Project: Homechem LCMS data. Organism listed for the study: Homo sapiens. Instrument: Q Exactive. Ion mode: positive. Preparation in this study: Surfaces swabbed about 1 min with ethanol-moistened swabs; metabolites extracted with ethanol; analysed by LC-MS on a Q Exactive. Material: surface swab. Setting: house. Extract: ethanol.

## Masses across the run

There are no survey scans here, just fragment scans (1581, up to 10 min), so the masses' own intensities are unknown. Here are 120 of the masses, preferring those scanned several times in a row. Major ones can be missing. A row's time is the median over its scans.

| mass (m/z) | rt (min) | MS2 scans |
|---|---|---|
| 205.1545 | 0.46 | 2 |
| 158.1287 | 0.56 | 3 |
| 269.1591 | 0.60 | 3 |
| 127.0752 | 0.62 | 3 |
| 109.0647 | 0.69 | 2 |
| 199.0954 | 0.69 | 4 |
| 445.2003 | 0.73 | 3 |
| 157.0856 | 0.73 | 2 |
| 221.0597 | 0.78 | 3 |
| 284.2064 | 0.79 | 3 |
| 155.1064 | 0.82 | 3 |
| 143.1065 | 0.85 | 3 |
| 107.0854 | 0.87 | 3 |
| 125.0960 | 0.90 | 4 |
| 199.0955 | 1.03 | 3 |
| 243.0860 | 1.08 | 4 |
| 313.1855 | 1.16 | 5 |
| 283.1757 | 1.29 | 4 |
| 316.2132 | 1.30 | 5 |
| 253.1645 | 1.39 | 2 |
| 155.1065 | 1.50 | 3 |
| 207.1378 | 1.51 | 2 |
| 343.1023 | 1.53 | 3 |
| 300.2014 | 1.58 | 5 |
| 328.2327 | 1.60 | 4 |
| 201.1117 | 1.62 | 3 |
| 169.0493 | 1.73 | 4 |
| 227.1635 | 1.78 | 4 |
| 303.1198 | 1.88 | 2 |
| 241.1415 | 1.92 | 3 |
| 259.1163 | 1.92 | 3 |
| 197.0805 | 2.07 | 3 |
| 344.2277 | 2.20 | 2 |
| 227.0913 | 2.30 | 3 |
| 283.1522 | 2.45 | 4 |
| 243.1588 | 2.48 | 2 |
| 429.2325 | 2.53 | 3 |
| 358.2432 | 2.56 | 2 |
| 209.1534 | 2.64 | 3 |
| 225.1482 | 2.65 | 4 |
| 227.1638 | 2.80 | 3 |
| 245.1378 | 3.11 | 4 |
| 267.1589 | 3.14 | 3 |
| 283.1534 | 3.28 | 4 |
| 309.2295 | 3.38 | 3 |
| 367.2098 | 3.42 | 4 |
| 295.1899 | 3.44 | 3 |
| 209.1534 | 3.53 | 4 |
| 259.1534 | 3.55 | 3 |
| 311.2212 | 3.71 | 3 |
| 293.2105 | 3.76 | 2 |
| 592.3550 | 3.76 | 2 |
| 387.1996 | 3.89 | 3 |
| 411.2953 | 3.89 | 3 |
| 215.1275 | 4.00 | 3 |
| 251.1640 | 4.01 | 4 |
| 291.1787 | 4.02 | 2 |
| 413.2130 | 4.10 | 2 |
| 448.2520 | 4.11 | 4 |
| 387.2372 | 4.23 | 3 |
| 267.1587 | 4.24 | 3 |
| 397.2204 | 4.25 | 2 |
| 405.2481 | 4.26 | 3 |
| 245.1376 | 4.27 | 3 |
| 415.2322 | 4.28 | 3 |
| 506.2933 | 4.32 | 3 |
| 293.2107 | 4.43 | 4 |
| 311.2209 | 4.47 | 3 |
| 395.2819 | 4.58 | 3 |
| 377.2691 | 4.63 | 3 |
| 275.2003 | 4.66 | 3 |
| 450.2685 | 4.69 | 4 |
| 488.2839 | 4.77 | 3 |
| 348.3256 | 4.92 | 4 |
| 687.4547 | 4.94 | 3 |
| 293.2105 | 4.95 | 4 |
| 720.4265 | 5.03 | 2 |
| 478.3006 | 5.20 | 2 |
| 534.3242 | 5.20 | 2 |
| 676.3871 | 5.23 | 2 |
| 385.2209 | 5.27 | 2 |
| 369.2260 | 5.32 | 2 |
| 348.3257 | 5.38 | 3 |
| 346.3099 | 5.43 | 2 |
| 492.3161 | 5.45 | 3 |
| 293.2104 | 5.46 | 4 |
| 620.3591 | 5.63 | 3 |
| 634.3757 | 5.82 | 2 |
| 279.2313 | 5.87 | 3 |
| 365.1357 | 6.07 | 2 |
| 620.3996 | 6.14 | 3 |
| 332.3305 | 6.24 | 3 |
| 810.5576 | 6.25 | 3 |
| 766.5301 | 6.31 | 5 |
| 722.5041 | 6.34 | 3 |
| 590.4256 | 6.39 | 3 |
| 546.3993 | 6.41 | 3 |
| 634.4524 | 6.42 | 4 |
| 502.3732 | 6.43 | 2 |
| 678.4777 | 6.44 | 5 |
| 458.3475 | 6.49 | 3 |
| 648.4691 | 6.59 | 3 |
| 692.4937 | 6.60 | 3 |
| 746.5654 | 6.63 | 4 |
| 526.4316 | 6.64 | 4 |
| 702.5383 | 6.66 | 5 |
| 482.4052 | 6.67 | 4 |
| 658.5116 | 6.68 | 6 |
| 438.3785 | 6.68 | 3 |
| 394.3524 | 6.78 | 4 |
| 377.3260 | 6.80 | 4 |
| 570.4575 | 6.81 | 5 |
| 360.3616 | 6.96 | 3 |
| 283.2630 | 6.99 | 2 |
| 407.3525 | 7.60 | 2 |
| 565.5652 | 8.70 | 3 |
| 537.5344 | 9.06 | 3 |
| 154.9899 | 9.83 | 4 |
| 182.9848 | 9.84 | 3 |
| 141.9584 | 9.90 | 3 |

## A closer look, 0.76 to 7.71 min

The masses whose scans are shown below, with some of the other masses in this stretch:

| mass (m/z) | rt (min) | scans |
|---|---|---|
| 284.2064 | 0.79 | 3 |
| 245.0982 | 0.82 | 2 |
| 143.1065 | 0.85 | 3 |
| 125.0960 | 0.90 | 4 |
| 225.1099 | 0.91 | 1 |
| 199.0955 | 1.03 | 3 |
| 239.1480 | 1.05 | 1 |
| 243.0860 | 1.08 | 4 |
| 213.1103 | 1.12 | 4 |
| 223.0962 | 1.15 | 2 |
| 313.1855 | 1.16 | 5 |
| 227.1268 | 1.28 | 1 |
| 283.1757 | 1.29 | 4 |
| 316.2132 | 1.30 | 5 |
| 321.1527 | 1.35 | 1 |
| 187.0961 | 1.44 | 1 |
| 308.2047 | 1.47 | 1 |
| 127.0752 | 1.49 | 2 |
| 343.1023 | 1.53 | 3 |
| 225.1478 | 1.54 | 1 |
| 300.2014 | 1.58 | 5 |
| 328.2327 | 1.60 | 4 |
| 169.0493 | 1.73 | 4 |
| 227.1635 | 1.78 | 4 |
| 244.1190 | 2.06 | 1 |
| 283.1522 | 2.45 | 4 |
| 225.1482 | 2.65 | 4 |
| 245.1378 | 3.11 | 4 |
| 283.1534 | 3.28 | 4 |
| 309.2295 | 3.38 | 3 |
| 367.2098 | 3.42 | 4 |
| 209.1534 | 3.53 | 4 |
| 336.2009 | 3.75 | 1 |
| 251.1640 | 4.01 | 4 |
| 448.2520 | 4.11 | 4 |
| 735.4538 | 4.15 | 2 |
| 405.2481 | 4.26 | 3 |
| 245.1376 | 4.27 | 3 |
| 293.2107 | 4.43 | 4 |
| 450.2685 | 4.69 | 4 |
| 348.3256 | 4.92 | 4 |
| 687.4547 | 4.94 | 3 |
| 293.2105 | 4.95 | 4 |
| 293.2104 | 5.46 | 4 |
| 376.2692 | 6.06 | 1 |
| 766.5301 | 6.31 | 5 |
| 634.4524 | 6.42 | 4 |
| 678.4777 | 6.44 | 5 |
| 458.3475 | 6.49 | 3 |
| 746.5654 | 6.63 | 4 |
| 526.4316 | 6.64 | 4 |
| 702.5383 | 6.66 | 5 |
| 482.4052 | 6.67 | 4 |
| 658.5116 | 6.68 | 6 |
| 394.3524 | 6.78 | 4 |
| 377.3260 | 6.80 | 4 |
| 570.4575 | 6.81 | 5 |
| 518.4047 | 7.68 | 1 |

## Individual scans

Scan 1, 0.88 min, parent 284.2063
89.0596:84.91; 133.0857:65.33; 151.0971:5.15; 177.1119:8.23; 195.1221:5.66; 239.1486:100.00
Tentatively 3,6,9,12,15-Pentaoxaheptadecan-1-ol, CCOCCOCCOCCOCCOCCO (C12H26O6, [M+NH4]+). (p = 0.55).
Possible structures for C12H26O6 [M+NH4]+ (probability): 3,6,9,12,15-Pentaoxaheptadecan-1-ol, CCOCCOCCOCCOCCOCCO, p=55% | something else, p=45%
Annotated peaks: m/z 89.0596 C4H9O2+ | m/z 133.0857 C6H13O3+ | m/z 151.0971 C6H15O4+ | m/z 195.1221 C8H19O5+ | m/z 239.1486 C10H23O6+

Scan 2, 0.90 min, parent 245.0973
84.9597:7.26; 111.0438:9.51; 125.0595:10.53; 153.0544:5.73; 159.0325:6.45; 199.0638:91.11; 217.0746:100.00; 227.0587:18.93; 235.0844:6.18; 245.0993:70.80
No formula scored well. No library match.

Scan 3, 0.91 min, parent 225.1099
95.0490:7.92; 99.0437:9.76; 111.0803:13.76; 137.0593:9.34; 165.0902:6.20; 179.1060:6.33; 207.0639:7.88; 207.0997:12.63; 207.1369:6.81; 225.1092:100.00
Ion C10H18NaO4+, likely [M+Na]+ of C10H18O4; structure open. (p = 0.72).
Annotated peaks: m/z 95.0490 C6H7O+ | m/z 99.0437 C5H7O2+ | m/z 111.0803 C7H11O+ | m/z 137.0593 C8H9O2+ | m/z 165.0902 C10H13O2+ | m/z 207.0997 C10H16NaO3+ | m/z 225.1092 precursor

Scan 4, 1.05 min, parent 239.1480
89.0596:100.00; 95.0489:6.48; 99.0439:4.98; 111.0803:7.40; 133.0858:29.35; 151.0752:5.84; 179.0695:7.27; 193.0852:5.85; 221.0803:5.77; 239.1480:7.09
Tentatively pentaethylene glycol, OCCOCCOCCOCCOCCO or a related isomer (C10H22O6, [M+H]+). (p = 0.58).
Possible structures for C10H22O6 [M+H]+ (probability): pentaethylene glycol, OCCOCCOCCOCCOCCO, p=43% | 2-[2-[1-[2-(2-hydroxyethoxy)ethoxy]ethoxy]ethoxy]ethanol, CC(OCCOCCO)OCCOCCO, p=3% | something else, p=54%
Annotated peaks: m/z 89.0596 C4H9O2+ | m/z 95.0489 C6H7O+ | m/z 99.0439 C5H7O2+ | m/z 111.0803 C7H11O+ | m/z 133.0858 C6H13O3+ | m/z 151.0752 C9H11O2+ | m/z 239.1480 precursor

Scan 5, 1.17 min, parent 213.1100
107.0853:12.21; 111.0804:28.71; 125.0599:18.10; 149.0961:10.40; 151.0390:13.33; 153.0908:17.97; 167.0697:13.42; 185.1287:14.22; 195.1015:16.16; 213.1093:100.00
Ion C9H18NaO4+, likely [M+Na]+ of C9H18O4; structure open. A better scan would help confirm this. (p = 0.71).
Annotated peaks: m/z 107.0853 C8H11+ | m/z 111.0804 C7H11O+ | m/z 125.0599 C7H9O2+ | m/z 153.0908 C9H13O2+ | m/z 213.1093 precursor

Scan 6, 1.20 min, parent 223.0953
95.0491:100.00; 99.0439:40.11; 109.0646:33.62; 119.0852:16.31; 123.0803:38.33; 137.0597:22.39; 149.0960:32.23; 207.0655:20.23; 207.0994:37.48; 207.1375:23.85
Tentative composition C12H15O4+. A better scan would help confirm this. (p = 0.63).
Annotated peaks: m/z 95.0491 C6H7O+ | m/z 99.0439 C5H7O2+ | m/z 109.0646 C7H9O+ | m/z 119.0852 C9H11+ | m/z 123.0803 C8H11O+ | m/z 137.0597 C8H9O2+ | m/z 149.0960 C10H13O+ | m/z 207.0655 C11H11O4+

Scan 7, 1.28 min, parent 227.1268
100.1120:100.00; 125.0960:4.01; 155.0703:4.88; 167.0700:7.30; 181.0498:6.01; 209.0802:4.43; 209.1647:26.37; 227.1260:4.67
Ion C12H19O4+, likely [M+H]+ of C12H18O4; structure open. Some main peaks are unassigned, so the spectrum may be mixed.

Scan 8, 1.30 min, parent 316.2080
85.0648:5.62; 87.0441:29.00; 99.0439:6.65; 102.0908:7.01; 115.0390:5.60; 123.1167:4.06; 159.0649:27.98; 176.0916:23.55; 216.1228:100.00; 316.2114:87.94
Small ions: 115.0390 C5H7O3+, 99.0439 C5H7O2+, 87.0441 C4H7O2+, 85.0648 C5H9O+. No formula scored well. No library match.

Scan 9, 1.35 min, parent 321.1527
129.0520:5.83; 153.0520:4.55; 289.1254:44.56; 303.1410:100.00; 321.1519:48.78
Tentative composition C14H25O8+. A better scan would help confirm this.

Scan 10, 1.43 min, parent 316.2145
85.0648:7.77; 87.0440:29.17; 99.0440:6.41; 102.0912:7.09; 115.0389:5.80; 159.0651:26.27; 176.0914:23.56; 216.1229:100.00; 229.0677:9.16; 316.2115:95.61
Small ions: 115.0389 C5H7O3+, 102.0912 C5H12NO+, 99.0440 C5H7O2+, 87.0440 C4H7O2+, 85.0648 C5H9O+. No formula scored well. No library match.

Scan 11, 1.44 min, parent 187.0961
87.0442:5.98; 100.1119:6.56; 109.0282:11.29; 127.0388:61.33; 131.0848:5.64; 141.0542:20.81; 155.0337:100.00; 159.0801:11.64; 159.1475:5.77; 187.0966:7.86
Ion C9H15O4+, likely [M+H]+ of C9H14O4; structure open.

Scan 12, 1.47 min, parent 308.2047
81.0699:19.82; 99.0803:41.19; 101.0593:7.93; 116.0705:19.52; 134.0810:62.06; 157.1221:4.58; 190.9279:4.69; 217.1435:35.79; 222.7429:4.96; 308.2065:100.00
Tentative composition C14H30NO6+. (p = 0.64).
Annotated peaks: m/z 81.0699 C6H9+ | m/z 99.0803 C6H11O+ | m/z 101.0593 C5H9O2+ | m/z 116.0705 C5H10NO2+ | m/z 134.0810 C5H12NO3+ | m/z 157.1221 C9H17O2+ | m/z 217.1435 C11H21O4+ | m/z 308.2065 precursor

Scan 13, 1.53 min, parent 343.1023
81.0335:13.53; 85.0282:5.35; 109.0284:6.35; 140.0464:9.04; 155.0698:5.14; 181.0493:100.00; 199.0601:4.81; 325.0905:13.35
Tentatively COc1cc(C(=O)OCC2OC(O)C(O)C(O)C2O)cc(OC)c1O or a related isomer (C15H20O10, [M+H-H2O]+). (p = 0.59). Likely class: Tannins.
Annotated peaks: m/z 81.0335 C5H5O+ | m/z 85.0282 C4H5O2+ | m/z 109.0284 C6H5O2+ | m/z 155.0698 C8H11O3+ | m/z 181.0493 C9H9O4+ | m/z 199.0601 C9H11O5+ | m/z 325.0905 C15H17O8+

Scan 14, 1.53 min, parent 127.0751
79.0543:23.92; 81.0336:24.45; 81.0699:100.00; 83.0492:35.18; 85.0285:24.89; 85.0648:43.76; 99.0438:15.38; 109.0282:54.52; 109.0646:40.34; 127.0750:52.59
Ion C7H11O2+, likely [M+H]+ of C7H10O2; structure open. (p = 0.78).
Possible structures for C7H10O2 [M+H]+ (probability): 2-oxohept-3-enal, CCCC=CC(=O)C=O, p=4% | 5-propylfuran-3-one, CCCC1=CC(=O)CO1, p=4% | 2-propylbut-2-enedial, CCCC(C=O)=CC=O, p=4% | 4-oxohept-2-enal, CCCC(=O)C=CC=O, p=4% | something else, p=84%
Annotated peaks: m/z 79.0543 C6H7+ | m/z 81.0336 C5H5O+ | m/z 81.0699 C6H9+ | m/z 83.0492 C5H7O+ | m/z 85.0285 C4H5O2+ | m/z 85.0648 C5H9O+ | m/z 99.0438 C5H7O2+ | m/z 109.0646 C7H9O+ | m/z 127.0750 precursor

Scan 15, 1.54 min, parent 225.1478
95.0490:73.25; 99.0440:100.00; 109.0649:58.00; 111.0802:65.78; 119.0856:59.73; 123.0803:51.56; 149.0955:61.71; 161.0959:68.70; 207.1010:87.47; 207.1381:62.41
Ion C13H21O3+, likely [M+H]+ of C13H20O3; structure open. (p = 0.88).
Annotated peaks: m/z 95.0490 C6H7O+ | m/z 99.0440 C5H7O2+ | m/z 109.0649 C7H9O+ | m/z 111.0802 C7H11O+ | m/z 119.0856 C9H11+ | m/z 123.0803 C8H11O+ | m/z 149.0955 C10H13O+ | m/z 161.0959 C11H13O+ | m/z 207.1381 C13H19O2+

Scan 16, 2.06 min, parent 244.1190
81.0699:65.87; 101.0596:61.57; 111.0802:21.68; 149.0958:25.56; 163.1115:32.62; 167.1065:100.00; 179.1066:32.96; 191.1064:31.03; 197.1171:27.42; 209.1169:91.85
Small ions: 163.1115 C11H15O+, 149.0958 C10H13O+, 101.0596 C5H9O2+, 81.0699 C6H9+. No formula scored well. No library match.

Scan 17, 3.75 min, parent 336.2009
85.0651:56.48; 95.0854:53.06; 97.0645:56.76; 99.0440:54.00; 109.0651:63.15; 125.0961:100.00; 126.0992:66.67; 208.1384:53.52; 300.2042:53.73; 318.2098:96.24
Tentative composition C15H30NO7+. The call may need more than this one scan.

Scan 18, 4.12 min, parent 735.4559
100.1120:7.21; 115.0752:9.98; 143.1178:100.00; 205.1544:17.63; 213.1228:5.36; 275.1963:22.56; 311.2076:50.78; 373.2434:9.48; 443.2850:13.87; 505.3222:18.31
Small ions: 143.1178 C7H15N2O+, 115.0752 C6H11O2+, 100.1120 C6H14N+. No formula scored well. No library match.

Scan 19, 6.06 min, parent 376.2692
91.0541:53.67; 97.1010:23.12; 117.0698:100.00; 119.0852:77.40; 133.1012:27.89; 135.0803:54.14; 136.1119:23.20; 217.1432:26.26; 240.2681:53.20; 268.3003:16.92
Tentative composition C19H38NO6+. A better scan would help confirm this. (p = 0.79).
Annotated peaks: m/z 91.0541 C7H7+ | m/z 97.1010 C7H13+ | m/z 117.0698 C9H9+ | m/z 119.0852 C9H11+ | m/z 133.1012 C10H13+ | m/z 217.1432 C11H21O4+ | m/z 240.2681 C16H34N+

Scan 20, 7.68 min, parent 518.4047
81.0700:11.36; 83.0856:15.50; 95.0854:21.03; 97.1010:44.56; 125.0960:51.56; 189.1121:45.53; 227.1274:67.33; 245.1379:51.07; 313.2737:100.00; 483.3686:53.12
Composition C28H56NO7+; not identified further. (p = 1.00).
Annotated peaks: m/z 81.0700 C6H9+ | m/z 83.0856 C6H11+ | m/z 95.0854 C7H11+ | m/z 97.1010 C7H13+ | m/z 189.1121 C9H17O4+ | m/z 227.1274 C12H19O4+ | m/z 245.1379 C12H21O5+ | m/z 313.2737 C19H37O3+ | m/z 483.3686 C28H51O6+

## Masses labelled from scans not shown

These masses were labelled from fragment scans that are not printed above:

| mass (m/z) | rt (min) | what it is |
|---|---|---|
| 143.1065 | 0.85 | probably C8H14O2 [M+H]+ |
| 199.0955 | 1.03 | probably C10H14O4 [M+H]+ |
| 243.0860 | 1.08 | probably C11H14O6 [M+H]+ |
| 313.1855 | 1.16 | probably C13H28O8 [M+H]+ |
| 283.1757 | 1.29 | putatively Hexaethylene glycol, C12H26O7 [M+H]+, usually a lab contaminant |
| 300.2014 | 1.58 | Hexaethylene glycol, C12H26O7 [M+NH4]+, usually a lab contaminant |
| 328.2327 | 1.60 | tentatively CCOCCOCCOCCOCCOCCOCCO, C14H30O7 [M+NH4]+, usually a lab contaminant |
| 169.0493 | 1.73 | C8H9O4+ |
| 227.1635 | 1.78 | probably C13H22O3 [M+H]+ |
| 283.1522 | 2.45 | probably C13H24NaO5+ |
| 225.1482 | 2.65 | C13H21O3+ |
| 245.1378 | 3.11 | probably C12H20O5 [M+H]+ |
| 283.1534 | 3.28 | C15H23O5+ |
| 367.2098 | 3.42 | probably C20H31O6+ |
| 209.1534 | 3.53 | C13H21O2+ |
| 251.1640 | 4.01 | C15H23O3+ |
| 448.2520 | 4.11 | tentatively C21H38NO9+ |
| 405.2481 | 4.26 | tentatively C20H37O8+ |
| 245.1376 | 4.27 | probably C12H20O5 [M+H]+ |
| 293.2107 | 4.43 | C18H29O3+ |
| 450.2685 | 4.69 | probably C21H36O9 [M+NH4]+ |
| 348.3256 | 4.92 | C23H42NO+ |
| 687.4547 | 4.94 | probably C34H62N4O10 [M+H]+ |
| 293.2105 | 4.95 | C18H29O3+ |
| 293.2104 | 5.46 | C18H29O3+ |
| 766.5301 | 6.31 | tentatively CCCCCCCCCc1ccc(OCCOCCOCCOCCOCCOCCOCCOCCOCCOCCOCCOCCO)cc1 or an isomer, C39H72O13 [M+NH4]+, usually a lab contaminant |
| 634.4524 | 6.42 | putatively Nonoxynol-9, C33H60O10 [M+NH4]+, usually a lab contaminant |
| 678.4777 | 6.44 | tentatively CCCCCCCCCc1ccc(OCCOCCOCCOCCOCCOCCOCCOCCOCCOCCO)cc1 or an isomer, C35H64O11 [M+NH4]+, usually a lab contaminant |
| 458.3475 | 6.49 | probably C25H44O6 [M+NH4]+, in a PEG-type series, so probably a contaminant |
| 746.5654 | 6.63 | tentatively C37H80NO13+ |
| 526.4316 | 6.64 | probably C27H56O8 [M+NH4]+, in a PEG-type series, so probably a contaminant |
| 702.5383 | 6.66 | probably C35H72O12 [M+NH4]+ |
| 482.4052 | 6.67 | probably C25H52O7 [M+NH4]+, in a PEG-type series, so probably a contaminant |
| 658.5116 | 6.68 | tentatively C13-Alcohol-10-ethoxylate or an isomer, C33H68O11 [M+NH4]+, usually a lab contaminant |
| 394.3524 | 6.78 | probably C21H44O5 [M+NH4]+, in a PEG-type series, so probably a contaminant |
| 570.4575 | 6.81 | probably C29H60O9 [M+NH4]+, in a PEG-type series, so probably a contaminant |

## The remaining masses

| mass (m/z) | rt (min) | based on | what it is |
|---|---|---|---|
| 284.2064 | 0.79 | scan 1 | tentatively 3,6,9,12,15-Pentaoxaheptadecan-1-ol, C12H26O6 [M+NH4]+, usually a lab contaminant |
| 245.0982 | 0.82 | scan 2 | no label |
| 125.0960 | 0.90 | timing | probably [M+H-H2O]+ of the molecule that gives 143.1065 (C8H14O2) |
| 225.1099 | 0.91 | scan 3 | probably C10H18O4 [M+Na]+ |
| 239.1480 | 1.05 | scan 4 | tentatively pentaethylene glycol or an isomer, C10H22O6 [M+H]+, usually a lab contaminant |
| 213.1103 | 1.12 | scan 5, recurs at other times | probably C9H18O4 [M+Na]+ (perhaps background, or a peak's tail) |
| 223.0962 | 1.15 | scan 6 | tentatively C12H15O4+ |
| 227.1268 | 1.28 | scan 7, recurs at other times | probably C12H18O4 [M+H]+ (the spectrum may be mixed) (perhaps background, or a peak's tail) |
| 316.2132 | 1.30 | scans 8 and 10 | no label |
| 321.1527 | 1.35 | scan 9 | tentatively C14H25O8+ |
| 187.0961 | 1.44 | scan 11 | probably C9H14O4 [M+H]+ |
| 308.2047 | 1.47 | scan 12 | tentatively C14H30NO6+ |
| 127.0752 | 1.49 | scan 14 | probably C7H10O2 [M+H]+ |
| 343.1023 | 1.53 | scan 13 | tentatively COc1cc(C(=O)OCC2OC(O)C(O)C(O)C2O)cc(OC)c1O or an isomer, C15H20O10 [M+H-H2O]+ |
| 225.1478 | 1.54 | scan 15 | probably C13H20O3 [M+H]+ |
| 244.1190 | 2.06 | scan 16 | no label |
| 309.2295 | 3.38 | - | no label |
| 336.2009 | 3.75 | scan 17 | tentatively C15H30NO7+ |
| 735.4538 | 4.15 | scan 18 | no label |
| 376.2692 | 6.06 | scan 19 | tentatively C19H38NO6+ |
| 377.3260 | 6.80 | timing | probably [M+H]+ of the molecule that gives 394.3524 (C21H44O5), in a PEG-type series, so probably a contaminant |
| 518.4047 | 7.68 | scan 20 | C28H56NO7+ |

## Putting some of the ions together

- At 0.85 min, 2 masses probably come from one molecule, C8H14O2: 143.1065 [M+H]+ and 125.0960 [M+H-H2O]+.
- At 6.78 min, 2 masses probably come from one molecule, C21H44O5, in a PEG-type series, so probably a contaminant: 394.3524 [M+NH4]+ and 377.3260 [M+H]+.